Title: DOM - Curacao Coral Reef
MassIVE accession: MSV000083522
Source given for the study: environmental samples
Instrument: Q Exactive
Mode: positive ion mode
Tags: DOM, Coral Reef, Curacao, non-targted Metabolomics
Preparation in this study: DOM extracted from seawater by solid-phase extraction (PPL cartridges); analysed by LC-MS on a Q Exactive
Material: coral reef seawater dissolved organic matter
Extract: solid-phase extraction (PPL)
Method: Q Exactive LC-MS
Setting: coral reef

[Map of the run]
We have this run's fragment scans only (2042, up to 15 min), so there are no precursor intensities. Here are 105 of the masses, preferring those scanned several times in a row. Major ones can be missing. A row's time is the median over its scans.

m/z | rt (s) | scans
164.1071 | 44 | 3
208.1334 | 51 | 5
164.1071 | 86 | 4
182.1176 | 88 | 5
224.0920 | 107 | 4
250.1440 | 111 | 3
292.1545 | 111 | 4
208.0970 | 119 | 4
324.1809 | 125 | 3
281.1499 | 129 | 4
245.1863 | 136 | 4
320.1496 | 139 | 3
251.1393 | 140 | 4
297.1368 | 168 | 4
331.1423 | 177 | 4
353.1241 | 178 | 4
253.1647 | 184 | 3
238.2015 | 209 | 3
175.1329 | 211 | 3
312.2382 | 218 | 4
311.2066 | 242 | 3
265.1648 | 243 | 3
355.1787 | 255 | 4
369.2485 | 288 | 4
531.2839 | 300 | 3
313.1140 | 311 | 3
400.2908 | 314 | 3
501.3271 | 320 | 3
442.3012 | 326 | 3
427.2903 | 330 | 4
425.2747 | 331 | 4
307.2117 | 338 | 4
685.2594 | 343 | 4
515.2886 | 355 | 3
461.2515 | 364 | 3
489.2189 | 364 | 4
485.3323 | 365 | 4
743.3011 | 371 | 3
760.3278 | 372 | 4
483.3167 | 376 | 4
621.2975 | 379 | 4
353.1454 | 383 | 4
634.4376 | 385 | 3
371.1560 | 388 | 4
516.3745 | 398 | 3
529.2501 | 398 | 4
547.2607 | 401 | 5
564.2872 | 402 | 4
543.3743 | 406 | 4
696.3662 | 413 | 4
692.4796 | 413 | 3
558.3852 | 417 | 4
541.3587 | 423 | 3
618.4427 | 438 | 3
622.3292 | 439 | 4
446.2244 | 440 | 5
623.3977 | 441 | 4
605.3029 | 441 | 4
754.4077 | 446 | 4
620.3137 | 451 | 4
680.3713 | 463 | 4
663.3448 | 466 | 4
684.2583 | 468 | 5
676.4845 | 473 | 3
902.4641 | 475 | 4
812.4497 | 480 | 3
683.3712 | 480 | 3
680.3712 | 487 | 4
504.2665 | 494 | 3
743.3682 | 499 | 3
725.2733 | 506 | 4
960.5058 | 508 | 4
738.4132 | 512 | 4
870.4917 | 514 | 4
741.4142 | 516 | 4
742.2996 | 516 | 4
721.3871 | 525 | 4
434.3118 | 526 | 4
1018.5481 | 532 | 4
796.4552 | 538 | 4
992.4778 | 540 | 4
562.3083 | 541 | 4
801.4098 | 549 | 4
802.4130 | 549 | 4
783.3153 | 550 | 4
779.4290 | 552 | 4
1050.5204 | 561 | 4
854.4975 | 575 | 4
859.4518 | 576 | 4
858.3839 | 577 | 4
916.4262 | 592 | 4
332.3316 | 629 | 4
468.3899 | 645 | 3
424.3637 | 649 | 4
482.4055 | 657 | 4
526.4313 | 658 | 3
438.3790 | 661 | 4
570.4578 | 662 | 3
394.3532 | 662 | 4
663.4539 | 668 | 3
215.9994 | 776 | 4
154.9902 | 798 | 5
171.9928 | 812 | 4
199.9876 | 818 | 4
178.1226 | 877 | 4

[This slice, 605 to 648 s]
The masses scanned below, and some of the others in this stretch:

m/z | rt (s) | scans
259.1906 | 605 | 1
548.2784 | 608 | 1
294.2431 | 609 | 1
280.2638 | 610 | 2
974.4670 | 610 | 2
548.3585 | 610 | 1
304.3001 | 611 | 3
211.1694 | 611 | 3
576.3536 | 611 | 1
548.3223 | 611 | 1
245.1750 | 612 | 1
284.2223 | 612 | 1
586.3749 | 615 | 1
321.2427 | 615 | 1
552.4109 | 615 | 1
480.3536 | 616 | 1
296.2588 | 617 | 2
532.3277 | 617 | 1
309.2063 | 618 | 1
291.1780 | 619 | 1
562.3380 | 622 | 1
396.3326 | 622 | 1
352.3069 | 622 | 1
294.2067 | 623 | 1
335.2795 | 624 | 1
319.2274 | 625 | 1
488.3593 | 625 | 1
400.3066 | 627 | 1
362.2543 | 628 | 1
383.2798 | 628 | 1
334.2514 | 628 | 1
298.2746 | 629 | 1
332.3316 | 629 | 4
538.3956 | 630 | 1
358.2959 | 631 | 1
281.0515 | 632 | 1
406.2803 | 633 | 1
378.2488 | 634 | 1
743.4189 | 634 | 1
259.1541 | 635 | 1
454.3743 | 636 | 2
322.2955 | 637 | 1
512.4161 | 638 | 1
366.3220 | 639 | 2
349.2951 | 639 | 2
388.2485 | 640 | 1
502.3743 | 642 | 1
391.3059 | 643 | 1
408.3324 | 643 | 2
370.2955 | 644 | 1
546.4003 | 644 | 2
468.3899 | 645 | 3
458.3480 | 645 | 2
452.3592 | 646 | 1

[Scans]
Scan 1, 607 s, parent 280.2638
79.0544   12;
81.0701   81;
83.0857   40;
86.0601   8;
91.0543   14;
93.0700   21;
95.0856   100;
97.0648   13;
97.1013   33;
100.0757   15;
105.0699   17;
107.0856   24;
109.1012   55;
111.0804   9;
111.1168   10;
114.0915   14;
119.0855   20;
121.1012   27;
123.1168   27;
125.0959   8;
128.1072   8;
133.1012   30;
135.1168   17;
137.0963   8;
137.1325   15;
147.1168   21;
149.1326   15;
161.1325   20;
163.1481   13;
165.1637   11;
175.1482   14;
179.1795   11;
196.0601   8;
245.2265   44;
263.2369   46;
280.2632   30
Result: Ion formula C18H34NO+; adduct and structure open. Confidence 0.99.
Peaks: 79.0544: C6H7+; 81.0701: C6H9+; 83.0857: C6H11+; 86.0601: C4H8NO+; 91.0543: C7H7+; 93.0700: C7H9+; 95.0856: C7H11+; 97.0648: C6H9O+; 97.1013: C7H13+; 100.0757: C5H10NO+; 105.0699: C8H9+; 107.0856: C8H11+; 109.1012: C8H13+; 111.0804: C7H11O+; 111.1168: C8H15+; 114.0915: C6H12NO+; 119.0855: C9H11+; 121.1012: C9H13+; 123.1168: C9H15+; 125.0959: C8H13O+; 128.1072: C7H14NO+; 133.1012: C10H13+; 135.1168: C10H15+; 137.0963: C9H13O+; 137.1325: C10H17+; 147.1168: C11H15+; 149.1326: C11H17+; 163.1481: C12H19+; 165.1637: C12H21+; 179.1795: C13H23+; 245.2265: C18H29+ (loss of H2O + NH3); 263.2369: C18H31O+ (loss of NH3); 280.2632: C18H34NO+ precursor

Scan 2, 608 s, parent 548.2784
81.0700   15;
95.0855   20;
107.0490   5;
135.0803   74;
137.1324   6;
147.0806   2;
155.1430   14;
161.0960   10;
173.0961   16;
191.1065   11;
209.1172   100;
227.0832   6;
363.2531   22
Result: Small ions: 155.1430 C10H19O+, 137.1324 C10H17+, 135.0803 C9H11O+, 107.0490 C7H7O+, 95.0855 C7H11+, 81.0700 C6H9+. Formula candidates: C29H43NO7P+, score 0.17.

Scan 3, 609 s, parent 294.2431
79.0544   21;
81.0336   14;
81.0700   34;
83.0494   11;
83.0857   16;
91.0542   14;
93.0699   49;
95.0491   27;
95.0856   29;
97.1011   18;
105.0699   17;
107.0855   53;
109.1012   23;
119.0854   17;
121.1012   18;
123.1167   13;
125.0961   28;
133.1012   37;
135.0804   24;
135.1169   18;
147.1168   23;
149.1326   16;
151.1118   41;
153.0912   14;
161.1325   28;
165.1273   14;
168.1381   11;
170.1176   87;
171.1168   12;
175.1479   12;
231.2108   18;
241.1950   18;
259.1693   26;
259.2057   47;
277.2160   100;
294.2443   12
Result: Ion formula C18H32NO2+; adduct and structure open. Confidence 0.98.
Peaks: 79.0544: C6H7+; 81.0336: C5H5O+; 81.0700: C6H9+; 83.0494: C5H7O+; 83.0857: C6H11+; 91.0542: C7H7+; 93.0699: C7H9+; 95.0491: C6H7O+; 95.0856: C7H11+; 97.1011: C7H13+; 105.0699: C8H9+; 107.0855: C8H11+; 109.1012: C8H13+; 119.0854: C9H11+; 121.1012: C9H13+; 123.1167: C9H15+; 125.0961: C8H13O+; 133.1012: C10H13+; 135.0804: C9H11O+; 135.1169: C10H15+; 147.1168: C11H15+; 149.1326: C11H17+; 151.1118: C10H15O+; 153.0912: C9H13O2+; 161.1325: C12H17+; 165.1273: C11H17O+; 168.1381: C10H18NO+; 170.1176: C9H16NO2+; 175.1479: C13H19+; 231.2108: C17H27+ (loss of CH5NO2); 241.1950: C18H25+ (loss of 2 H2O + NH3); 259.2057: C18H27O+ (loss of H2O + NH3); 277.2160: C18H29O2+ (loss of NH3); 294.2443: C18H32NO2+ precursor

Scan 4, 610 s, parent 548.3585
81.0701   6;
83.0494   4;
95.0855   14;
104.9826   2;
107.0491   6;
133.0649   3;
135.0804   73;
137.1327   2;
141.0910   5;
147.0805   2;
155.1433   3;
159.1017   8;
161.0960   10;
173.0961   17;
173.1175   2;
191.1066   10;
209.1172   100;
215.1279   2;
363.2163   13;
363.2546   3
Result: Likely formula C31H46O7 ([M+NH4]+, ion C31H50NO7+). Confidence 0.96.
Peaks: 81.0701: C6H9+; 95.0855: C7H11+; 107.0491: C7H7O+; 135.0804: C9H11O+; 141.0910: C8H13O2+; 159.1017: C8H15O3+; 161.0960: C11H13O+; 173.0961: C12H13O+; 191.1066: C12H15O2+; 209.1172: C12H17O3+; 363.2163: C21H31O5+

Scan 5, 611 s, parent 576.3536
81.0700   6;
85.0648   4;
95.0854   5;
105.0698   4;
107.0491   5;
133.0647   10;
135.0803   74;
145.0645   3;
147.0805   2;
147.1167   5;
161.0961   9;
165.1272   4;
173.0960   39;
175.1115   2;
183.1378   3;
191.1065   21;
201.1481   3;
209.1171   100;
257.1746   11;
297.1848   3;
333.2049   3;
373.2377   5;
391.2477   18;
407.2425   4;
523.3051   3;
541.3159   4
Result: Likely formula C32H46O8 ([M+NH4]+, ion C32H50NO8+). Confidence 1.00.
Peaks: 81.0700: C6H9+; 85.0648: C5H9O+; 95.0854: C7H11+; 107.0491: C7H7O+; 133.0647: C9H9O+; 135.0803: C9H11O+; 147.1167: C11H15+; 161.0961: C11H13O+; 173.0960: C12H13O+; 191.1065: C12H15O2+; 209.1171: C12H17O3+; 257.1746: C14H25O4+; 373.2377: C23H33O4+; 391.2477: C23H35O5+
Candidates for C32H46O8 [M+NH4]+, with the chance of each: CC(C)(c1ccc(OCC(O)CO)cc1)c1ccc(OCC(O)COC(=O)CCCCCCCCC2CO2)cc1 (in silico) 16%; not listed 84%

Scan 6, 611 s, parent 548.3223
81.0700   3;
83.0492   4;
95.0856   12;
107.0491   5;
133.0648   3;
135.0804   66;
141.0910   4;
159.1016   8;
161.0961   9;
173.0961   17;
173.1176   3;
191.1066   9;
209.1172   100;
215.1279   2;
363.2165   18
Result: Likely formula C30H42O8 ([M+NH4]+, ion C30H46NO8+). Confidence 0.99.
Peaks: 95.0856: C7H11+; 107.0491: C7H7O+; 135.0804: C9H11O+; 141.0910: C8H13O2+; 159.1016: C8H15O3+; 161.0961: C11H13O+; 173.0961: C12H13O+; 191.1066: C12H15O2+; 209.1172: C12H17O3+; 363.2165: C21H31O5+

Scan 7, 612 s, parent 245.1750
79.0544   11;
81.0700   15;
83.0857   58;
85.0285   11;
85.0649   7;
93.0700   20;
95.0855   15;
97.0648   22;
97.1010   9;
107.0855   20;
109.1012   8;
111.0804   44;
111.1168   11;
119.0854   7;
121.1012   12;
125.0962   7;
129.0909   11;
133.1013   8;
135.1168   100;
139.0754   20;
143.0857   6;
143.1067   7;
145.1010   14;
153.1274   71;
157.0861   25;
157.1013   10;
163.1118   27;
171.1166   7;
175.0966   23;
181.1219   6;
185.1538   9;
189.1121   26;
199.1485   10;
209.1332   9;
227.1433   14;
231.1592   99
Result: Likely formula C13H24O4 ([M+H]+, ion C13H25O4+). Confidence 0.95.
Peaks: 79.0544: C6H7+; 81.0700: C6H9+; 83.0857: C6H11+; 85.0285: C4H5O2+; 85.0649: C5H9O+; 93.0700: C7H9+; 95.0855: C7H11+; 97.0648: C6H9O+; 97.1010: C7H13+; 107.0855: C8H11+; 109.1012: C8H13+; 111.0804: C7H11O+; 111.1168: C8H15+; 119.0854: C9H11+; 121.1012: C9H13+; 125.0962: C8H13O+; 129.0909: C7H13O2+; 133.1013: C10H13+; 135.1168: C10H15+; 143.0857: C11H11+; 143.1067: C8H15O2+; 145.1010: C11H13+; 153.1274: C10H17O+ (loss of C3H8O3); 157.0861: C8H13O3+ (loss of C5H12O); 157.1013: C12H13+; 163.1118: C11H15O+; 175.0966: C8H15O4+ (loss of C5H10); 181.1219: C11H17O2+; 185.1538: C11H21O2+ (loss of C2H4O2); 189.1121: C9H17O4+ (loss of C4H8); 231.1592: C12H23O4+ (loss of CH2)

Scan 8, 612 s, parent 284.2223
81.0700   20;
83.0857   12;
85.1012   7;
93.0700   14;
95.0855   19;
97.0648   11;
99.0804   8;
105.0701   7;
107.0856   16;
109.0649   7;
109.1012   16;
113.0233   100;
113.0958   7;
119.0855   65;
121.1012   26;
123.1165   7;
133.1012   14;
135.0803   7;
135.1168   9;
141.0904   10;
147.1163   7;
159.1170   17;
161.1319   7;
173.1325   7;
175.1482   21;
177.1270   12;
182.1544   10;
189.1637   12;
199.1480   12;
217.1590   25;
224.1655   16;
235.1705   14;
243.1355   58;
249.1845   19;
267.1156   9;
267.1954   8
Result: Likely formula C16H26O3 ([M+NH4]+, ion C16H30NO3+). Confidence 0.90.
Peaks: 81.0700: C6H9+; 83.0857: C6H11+; 85.1012: C6H13+; 93.0700: C7H9+; 95.0855: C7H11+; 97.0648: C6H9O+; 99.0804: C6H11O+; 105.0701: C8H9+; 107.0856: C8H11+; 109.0649: C7H9O+; 109.1012: C8H13+; 113.0233: C5H5O3+; 113.0958: C7H13O+; 119.0855: C9H11+; 121.1012: C9H13+; 123.1165: C9H15+; 133.1012: C10H13+; 135.0803: C9H11O+; 135.1168: C10H15+; 141.0904: C8H13O2+; 147.1163: C11H15+; 173.1325: C13H17+; 175.1482: C13H19+; 182.1544: C11H20NO+; 189.1637: C14H21+; 199.1480: C15H19+; 217.1590: C15H21O+; 224.1655: C13H22NO2+ (loss of C3H8O); 249.1845: C16H25O2+ (loss of H2O + NH3); 267.1954: C16H27O3+ (loss of NH3)
Candidates for C16H26O3 [M+NH4]+, with the chance of each: COC(=O)C=C(C)CCC=C(C)CCC1OC1(C)C 12%; not listed 88%

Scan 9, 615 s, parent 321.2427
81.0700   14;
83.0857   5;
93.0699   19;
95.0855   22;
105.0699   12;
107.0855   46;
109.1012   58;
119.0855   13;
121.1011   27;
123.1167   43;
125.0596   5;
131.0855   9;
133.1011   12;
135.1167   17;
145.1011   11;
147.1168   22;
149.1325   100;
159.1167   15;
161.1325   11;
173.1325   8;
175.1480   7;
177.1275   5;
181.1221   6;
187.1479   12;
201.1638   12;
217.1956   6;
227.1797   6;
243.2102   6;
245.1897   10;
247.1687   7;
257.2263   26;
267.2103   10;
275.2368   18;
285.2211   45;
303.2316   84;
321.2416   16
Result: Ion formula C20H33O3+; adduct and structure open. Confidence 1.00. Class: Prenol lipids.
Peaks: 81.0700: C6H9+; 83.0857: C6H11+; 93.0699: C7H9+; 95.0855: C7H11+; 105.0699: C8H9+; 107.0855: C8H11+; 109.1012: C8H13+; 119.0855: C9H11+; 121.1011: C9H13+; 123.1167: C9H15+; 125.0596: C7H9O2+; 131.0855: C10H11+; 133.1011: C10H13+; 135.1167: C10H15+; 145.1011: C11H13+; 147.1168: C11H15+; 149.1325: C11H17+; 159.1167: C12H15+; 161.1325: C12H17+; 173.1325: C13H17+; 175.1480: C13H19+; 177.1275: C12H17O+; 181.1221: C11H17O2+; 187.1479: C14H19+; 201.1638: C15H21+; 217.1956: C16H25+; 227.1797: C17H23+; 243.2102: C18H27+ (loss of C2H6O3); 245.1897: C17H25O+ (loss of C3H8O2); 247.1687: C16H23O2+ (loss of C4H10O); 257.2263: C19H29+ (loss of CH2O2 + H2O); 267.2103: C20H27+ (loss of 3 H2O); 275.2368: C19H31O+ (loss of CH2O2); 285.2211: C20H29O+ (loss of 2 H2O); 303.2316: C20H31O2+ (loss of H2O); 321.2416: C20H33O3+ precursor

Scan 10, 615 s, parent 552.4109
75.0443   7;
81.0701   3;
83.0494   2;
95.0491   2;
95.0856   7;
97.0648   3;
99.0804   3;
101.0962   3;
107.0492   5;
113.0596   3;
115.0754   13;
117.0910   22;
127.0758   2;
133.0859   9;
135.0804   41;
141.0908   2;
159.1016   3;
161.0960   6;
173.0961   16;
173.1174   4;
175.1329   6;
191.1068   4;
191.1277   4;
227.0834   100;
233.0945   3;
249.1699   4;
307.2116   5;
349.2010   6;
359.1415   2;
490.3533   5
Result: Small ions: 135.0804 C9H11O+, 133.0859 C6H13O3+, 117.0910 C6H13O2+, 115.0754 C6H11O2+, 95.0856 C7H11+, 75.0443 C3H7O2+.

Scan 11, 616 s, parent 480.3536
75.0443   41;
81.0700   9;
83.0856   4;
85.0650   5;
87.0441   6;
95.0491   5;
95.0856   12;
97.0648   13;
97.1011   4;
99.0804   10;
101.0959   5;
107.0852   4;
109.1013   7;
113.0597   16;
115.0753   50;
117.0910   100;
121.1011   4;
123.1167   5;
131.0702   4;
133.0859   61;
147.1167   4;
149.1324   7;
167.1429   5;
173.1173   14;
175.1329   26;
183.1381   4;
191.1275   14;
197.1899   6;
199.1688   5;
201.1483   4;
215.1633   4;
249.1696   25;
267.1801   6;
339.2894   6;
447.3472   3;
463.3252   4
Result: Likely formula C24H46O8 ([M+NH4]+, ion C24H50NO8+). Confidence 0.87.
Peaks: 75.0443: C3H7O2+; 81.0700: C6H9+; 83.0856: C6H11+; 85.0650: C5H9O+; 87.0441: C4H7O2+; 95.0491: C6H7O+; 95.0856: C7H11+; 97.0648: C6H9O+; 97.1011: C7H13+; 99.0804: C6H11O+; 101.0959: C6H13O+; 109.1013: C8H13+; 113.0597: C6H9O2+; 115.0753: C6H11O2+; 117.0910: C6H13O2+; 123.1167: C9H15+; 131.0702: C6H11O3+; 133.0859: C6H13O3+; 147.1167: C11H15+; 149.1324: C11H17+; 167.1429: C11H19O+; 173.1173: C9H17O3+; 175.1329: C9H19O3+; 191.1275: C9H19O4+; 197.1899: C13H25O+; 199.1688: C12H23O2+; 215.1633: C12H23O3+; 249.1696: C12H25O5+; 267.1801: C12H27O6+; 339.2894: C21H39O3+

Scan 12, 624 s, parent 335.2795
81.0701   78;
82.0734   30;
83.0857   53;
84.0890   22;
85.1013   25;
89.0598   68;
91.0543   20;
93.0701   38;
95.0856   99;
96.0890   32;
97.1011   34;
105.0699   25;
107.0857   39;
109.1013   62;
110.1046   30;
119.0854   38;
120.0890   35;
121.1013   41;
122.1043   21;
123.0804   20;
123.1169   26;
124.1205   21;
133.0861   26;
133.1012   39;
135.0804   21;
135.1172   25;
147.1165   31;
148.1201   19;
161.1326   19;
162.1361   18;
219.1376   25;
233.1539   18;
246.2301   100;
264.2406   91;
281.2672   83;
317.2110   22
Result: Likely formula C18H38O5 ([M+H]+, ion C18H39O5+). This scan alone may not settle the call. Confidence 0.92.
Peaks: 81.0701: C6H9+; 83.0857: C6H11+; 85.1013: C6H13+; 91.0543: C7H7+; 93.0701: C7H9+; 95.0856: C7H11+; 97.1011: C7H13+; 105.0699: C8H9+; 107.0857: C8H11+; 109.1013: C8H13+; 119.0854: C9H11+; 121.1013: C9H13+; 123.0804: C8H11O+; 123.1169: C9H15+; 133.1012: C10H13+; 135.0804: C9H11O+; 135.1172: C10H15+; 147.1165: C11H15+; 161.1326: C12H17+

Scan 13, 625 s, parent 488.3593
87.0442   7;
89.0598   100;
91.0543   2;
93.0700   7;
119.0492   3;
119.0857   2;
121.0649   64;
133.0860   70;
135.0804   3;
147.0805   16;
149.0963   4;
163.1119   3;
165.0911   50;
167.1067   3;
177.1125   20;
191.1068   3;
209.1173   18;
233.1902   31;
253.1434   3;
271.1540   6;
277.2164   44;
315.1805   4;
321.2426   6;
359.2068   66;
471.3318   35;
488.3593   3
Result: [M+NH4]+ of C26H46O7, probably CC(C)(C)CC(C)(C)c1ccc(OCCOCCOCCOCCOCCOCCO)cc1. Confidence 0.78.
Peaks: 87.0442: C4H7O2+; 93.0700: C7H9+; 121.0649: C8H9O+; 147.0805: C10H11O+; 149.0963: C10H13O+; 165.0911: C10H13O2+; 209.1173: C12H17O3+; 233.1902: C16H25O+ from *CCOc1ccc(C(C)(C)CC(C)(C)C)cc1; 271.1540: C14H23O5+; 315.1805: C16H27O6+; 359.2068: C18H31O7+ from *c1ccc(OCCOCCOCCOCCOCCOCCO)cc1; 471.3318: C26H47O7+ (loss of NH3); 488.3593: C26H50NO7+ precursor
Candidates for C26H46O7 [M+NH4]+, with the chance of each: CC(C)(C)CC(C)(C)c1ccc(OCCOCCOCCOCCOCCOCCO)cc1 78%; not listed 22%

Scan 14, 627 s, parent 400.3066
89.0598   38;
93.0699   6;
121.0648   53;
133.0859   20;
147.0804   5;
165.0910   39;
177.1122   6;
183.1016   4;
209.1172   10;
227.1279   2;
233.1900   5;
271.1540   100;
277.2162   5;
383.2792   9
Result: [M+NH4]+ of C22H38O5, probably Triton X-45(n=4), CC(C)(C)CC(C)(C)c1ccc(OCCOCCOCCOCCO)cc1. Confidence 0.79.
Peaks: 93.0699: C7H9+; 121.0648: C8H9O+; 147.0804: C10H11O+; 165.0910: C10H13O2+; 209.1172: C12H17O3+; 271.1540: C14H23O5+ from *c1ccc(OCCOCCOCCOCCO)cc1; 383.2792: C22H39O5+ (loss of NH3)
Candidates for C22H38O5 [M+NH4]+, with the chance of each: Triton X-45(n=4), CC(C)(C)CC(C)(C)c1ccc(OCCOCCOCCOCCO)cc1 79%; not listed 21%

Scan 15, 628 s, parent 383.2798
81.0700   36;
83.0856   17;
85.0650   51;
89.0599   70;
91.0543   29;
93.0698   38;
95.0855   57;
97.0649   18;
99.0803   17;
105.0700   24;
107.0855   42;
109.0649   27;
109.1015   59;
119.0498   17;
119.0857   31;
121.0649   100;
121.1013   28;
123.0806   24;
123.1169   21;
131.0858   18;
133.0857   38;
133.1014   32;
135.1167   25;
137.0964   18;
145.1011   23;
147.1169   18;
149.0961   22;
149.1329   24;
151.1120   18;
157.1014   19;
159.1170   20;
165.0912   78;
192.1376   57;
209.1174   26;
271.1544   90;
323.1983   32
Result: Elutes with scan 14, and the two masses fit one molecule, C22H38O5, as [M+NH4]+ there and [M+H]+ here. The ion is then C22H39O5+.
Peaks: 81.0700: C6H9+; 83.0856: C6H11+; 85.0650: C5H9O+; 91.0543: C7H7+; 93.0698: C7H9+; 95.0855: C7H11+; 97.0649: C6H9O+; 99.0803: C6H11O+; 105.0700: C8H9+; 107.0855: C8H11+; 109.0649: C7H9O+; 109.1015: C8H13+; 119.0498: C8H7O+; 119.0857: C9H11+; 121.0649: C8H9O+; 121.1013: C9H13+; 123.0806: C8H11O+; 123.1169: C9H15+; 131.0858: C10H11+; 133.1014: C10H13+; 135.1167: C10H15+; 137.0964: C9H13O+; 145.1011: C11H13+; 147.1169: C11H15+; 149.0961: C10H13O+; 149.1329: C11H17+; 151.1120: C10H15O+; 157.1014: C12H13+; 159.1170: C12H15+; 165.0912: C10H13O2+; 209.1174: C12H17O3+; 271.1544: C14H23O5+
Candidates for C22H38O5 [M+H]+, with the chance of each: misoprostol, CCCCC(C)(O)CC=CC1C(O)CC(=O)C1CCCCCCC(=O)OC 16%; not listed 84%

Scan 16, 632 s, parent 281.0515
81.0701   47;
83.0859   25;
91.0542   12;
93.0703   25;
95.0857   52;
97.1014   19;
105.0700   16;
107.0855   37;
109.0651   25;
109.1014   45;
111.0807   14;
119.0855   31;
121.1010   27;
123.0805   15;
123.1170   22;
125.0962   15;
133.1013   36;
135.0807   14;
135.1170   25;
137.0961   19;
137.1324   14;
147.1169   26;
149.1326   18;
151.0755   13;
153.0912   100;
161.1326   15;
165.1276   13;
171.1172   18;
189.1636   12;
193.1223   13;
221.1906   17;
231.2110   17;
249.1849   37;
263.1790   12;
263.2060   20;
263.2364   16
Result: Small ions: 91.0542 C7H7+.

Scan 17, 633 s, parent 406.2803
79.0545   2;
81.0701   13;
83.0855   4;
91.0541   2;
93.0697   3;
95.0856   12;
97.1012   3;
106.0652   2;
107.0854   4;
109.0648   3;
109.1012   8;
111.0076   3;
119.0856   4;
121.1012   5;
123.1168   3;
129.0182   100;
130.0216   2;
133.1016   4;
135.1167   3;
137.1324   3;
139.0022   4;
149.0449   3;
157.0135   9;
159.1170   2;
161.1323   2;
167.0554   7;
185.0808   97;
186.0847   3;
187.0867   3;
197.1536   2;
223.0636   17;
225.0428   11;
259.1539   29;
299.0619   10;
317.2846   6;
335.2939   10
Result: [M+NH4]+ of C20H36O7; a weak lead is CCCCCCOC(=O)C(O)(CC(=O)OCCCC)CC(=O)OCCCC or something close to it. Confidence 0.52.
Peaks: 81.0701: C6H9+; 95.0856: C7H11+; 109.1012: C8H13+; 121.1012: C9H13+; 129.0182: C5H5O4+; 157.0135: C6H5O5+; 167.0554: C5H11O6+; 185.0808: C9H13O4+; 259.1539: C13H23O5+
Candidates for C20H36O7 [M+NH4]+, with the chance of each: CCCCCCOC(=O)C(O)(CC(=O)OCCCC)CC(=O)OCCCC 25%; CCCCCCOC(=O)CC(O)(CC(=O)OCCCC)C(=O)OCCCC (in silico) 10%; not listed 65%

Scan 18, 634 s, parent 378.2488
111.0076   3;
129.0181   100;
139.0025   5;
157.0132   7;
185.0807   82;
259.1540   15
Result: [M+NH4]+ of Tributyl citrate (C18H32O7); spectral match. CCCCOC(=O)CC(O)(CC(=O)OCCCC)C(=O)OCCCC.
Peaks: 111.0076: C5H3O3+; 129.0181: C5H5O4+; 157.0132: C6H5O5+; 185.0807: C9H13O4+; 259.1540: C13H23O5+

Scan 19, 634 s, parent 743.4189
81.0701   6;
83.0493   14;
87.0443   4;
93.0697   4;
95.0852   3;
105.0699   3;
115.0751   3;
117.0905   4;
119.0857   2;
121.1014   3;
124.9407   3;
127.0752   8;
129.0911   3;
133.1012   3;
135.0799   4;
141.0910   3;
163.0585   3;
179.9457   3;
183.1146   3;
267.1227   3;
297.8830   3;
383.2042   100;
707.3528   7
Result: Comes out with scan 18, and the two masses fit one molecule, C18H32O7, as [M+NH4]+ there and [2M+Na]+ here. [2M+Na]+ of C18H32O7; a weak lead is Tributyl citrate, CCCCOC(=O)CC(O)(CC(=O)OCCCC)C(=O)OCCCC or something close to it. This ion alone may not settle the call. Confidence 0.61.
Peaks: 81.0701: C6H9+; 83.0493: C5H7O+; 127.0752: C7H11O2+; 383.2042: C18H32NaO7+

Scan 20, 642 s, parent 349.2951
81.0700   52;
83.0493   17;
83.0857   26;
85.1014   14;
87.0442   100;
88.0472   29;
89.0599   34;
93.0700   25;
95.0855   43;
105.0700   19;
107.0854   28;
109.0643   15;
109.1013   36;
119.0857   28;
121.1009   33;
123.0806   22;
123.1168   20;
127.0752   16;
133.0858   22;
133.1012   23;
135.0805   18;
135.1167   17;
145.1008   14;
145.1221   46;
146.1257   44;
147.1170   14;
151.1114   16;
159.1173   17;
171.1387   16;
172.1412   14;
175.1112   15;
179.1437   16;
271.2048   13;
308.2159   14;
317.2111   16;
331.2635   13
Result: Best ion formula, uncertain: C19H41O5+. Confidence 0.72.
Peaks: 81.0700: C6H9+; 83.0493: C5H7O+; 83.0857: C6H11+; 85.1014: C6H13+; 87.0442: C4H7O2+; 93.0700: C7H9+; 95.0855: C7H11+; 105.0700: C8H9+; 107.0854: C8H11+; 109.0643: C7H9O+; 109.1013: C8H13+; 119.0857: C9H11+; 121.1009: C9H13+; 123.0806: C8H11O+; 123.1168: C9H15+; 127.0752: C7H11O2+; 133.1012: C10H13+; 135.0805: C9H11O+; 135.1167: C10H15+; 145.1008: C11H13+; 145.1221: C8H17O2+; 147.1170: C11H15+; 151.1114: C10H15O+; 159.1173: C12H15+; 171.1387: C10H19O2+; 179.1437: C12H19O+

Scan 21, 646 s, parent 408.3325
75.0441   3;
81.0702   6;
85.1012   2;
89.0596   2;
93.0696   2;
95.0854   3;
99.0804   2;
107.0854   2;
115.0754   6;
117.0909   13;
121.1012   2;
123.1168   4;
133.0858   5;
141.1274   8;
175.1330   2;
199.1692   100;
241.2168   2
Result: Likely formula C21H42O6 ([M+NH4]+, ion C21H46NO6+). Confidence 0.99. Class: Fatty Acyls.
Peaks: 81.0702: C6H9+; 115.0754: C6H11O2+; 117.0909: C6H13O2+; 123.1168: C9H15+; 141.1274: C9H17O+; 199.1692: C12H23O2+

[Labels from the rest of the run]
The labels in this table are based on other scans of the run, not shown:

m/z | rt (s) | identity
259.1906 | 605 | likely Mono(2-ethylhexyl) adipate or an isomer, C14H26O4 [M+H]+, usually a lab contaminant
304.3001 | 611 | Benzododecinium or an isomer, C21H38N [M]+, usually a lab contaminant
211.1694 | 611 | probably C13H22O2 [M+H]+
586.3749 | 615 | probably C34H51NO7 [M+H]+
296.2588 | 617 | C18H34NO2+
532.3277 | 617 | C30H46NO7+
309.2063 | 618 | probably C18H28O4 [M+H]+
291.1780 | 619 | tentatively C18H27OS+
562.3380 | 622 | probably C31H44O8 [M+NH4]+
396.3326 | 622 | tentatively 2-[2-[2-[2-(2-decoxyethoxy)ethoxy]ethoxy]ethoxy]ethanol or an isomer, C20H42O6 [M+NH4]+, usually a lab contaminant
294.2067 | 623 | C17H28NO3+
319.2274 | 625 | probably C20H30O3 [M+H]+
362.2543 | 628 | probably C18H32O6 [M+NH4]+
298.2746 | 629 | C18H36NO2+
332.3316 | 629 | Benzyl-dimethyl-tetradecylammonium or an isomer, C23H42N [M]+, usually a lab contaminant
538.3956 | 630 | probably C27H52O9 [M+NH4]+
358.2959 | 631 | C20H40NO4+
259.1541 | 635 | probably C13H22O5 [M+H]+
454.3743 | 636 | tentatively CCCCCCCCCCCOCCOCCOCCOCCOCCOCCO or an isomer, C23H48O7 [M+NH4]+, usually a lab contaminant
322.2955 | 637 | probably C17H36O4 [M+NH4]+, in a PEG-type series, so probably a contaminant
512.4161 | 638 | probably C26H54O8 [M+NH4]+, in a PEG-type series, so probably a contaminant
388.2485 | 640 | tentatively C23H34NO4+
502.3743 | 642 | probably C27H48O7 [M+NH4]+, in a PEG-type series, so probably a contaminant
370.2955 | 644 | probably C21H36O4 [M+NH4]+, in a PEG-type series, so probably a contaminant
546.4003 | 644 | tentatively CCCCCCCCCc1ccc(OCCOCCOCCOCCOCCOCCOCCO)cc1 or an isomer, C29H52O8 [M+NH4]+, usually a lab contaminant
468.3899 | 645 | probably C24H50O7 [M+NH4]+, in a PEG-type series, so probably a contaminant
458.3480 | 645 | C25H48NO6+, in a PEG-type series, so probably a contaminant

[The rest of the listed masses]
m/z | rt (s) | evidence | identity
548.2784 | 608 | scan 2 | unassigned
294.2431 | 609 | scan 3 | C18H32NO2+
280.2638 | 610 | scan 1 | C18H34NO+
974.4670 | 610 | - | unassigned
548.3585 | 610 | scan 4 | probably C31H46O7 [M+NH4]+
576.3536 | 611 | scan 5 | probably C32H46O8 [M+NH4]+
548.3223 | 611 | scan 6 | probably C30H42O8 [M+NH4]+
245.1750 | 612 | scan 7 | probably C13H24O4 [M+H]+
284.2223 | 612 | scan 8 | probably C16H26O3 [M+NH4]+
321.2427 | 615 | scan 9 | C20H33O3+
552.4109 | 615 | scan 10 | unassigned
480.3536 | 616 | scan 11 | probably C24H46O8 [M+NH4]+
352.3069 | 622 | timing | probably [M+NH4]+ of the molecule that gives 335.2795 (C18H38O5)
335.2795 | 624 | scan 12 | probably C18H38O5 [M+H]+
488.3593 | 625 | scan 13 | likely CC(C)(C)CC(C)(C)c1ccc(OCCOCCOCCOCCOCCOCCO)cc1, C26H46O7 [M+NH4]+, usually a lab contaminant
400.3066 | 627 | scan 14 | likely Triton X-45(n=4), C22H38O5 [M+NH4]+, usually a lab contaminant
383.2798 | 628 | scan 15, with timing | probably [M+H]+ of the molecule that gives 400.3066 (likely Triton X-45(n=4)), usually a lab contaminant
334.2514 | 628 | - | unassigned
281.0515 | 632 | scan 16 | unassigned
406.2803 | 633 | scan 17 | tentatively CCCCCCOC(=O)C(O)(CC(=O)OCCCC)CC(=O)OCCCC or an isomer, C20H36O7 [M+NH4]+, usually a lab contaminant
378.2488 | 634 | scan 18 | putatively Tributyl citrate, C18H32O7 [M+NH4]+, usually a lab contaminant
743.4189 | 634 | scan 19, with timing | probably [2M+Na]+ of the molecule that gives 378.2488 (putatively Tributyl citrate), usually a lab contaminant
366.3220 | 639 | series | likely an ethoxylated polymer, in a series with steps of C2H4O
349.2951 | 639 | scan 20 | tentatively C19H41O5+
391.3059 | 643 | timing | probably [M+H]+ of the molecule that gives 408.3324 (C21H42O6), in a PEG-type series, so probably a contaminant
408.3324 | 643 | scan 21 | probably C21H42O6 [M+NH4]+, in a PEG-type series, so probably a contaminant
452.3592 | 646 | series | likely an ethoxylated polymer, in a series with steps of C2H4O

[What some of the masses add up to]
- At 624 s, 2 masses probably come from one molecule, C18H38O5: 335.2795 [M+H]+ and 352.3069 [M+NH4]+.
- At 627 s, 2 masses probably come from one molecule, likely Triton X-45(n=4) (C22H38O5), usually a lab contaminant: 400.3066 [M+NH4]+ and 383.2798 [M+H]+.
- At 634 s, 2 masses probably come from one molecule, putatively Tributyl citrate (C18H32O7), usually a lab contaminant: 378.2488 [M+NH4]+ and 743.4189 [2M+Na]+.
- At 643 s, 2 masses probably come from one molecule, C21H42O6, in a PEG-type series, so probably a contaminant: 408.3324 [M+NH4]+ and 391.3059 [M+H]+.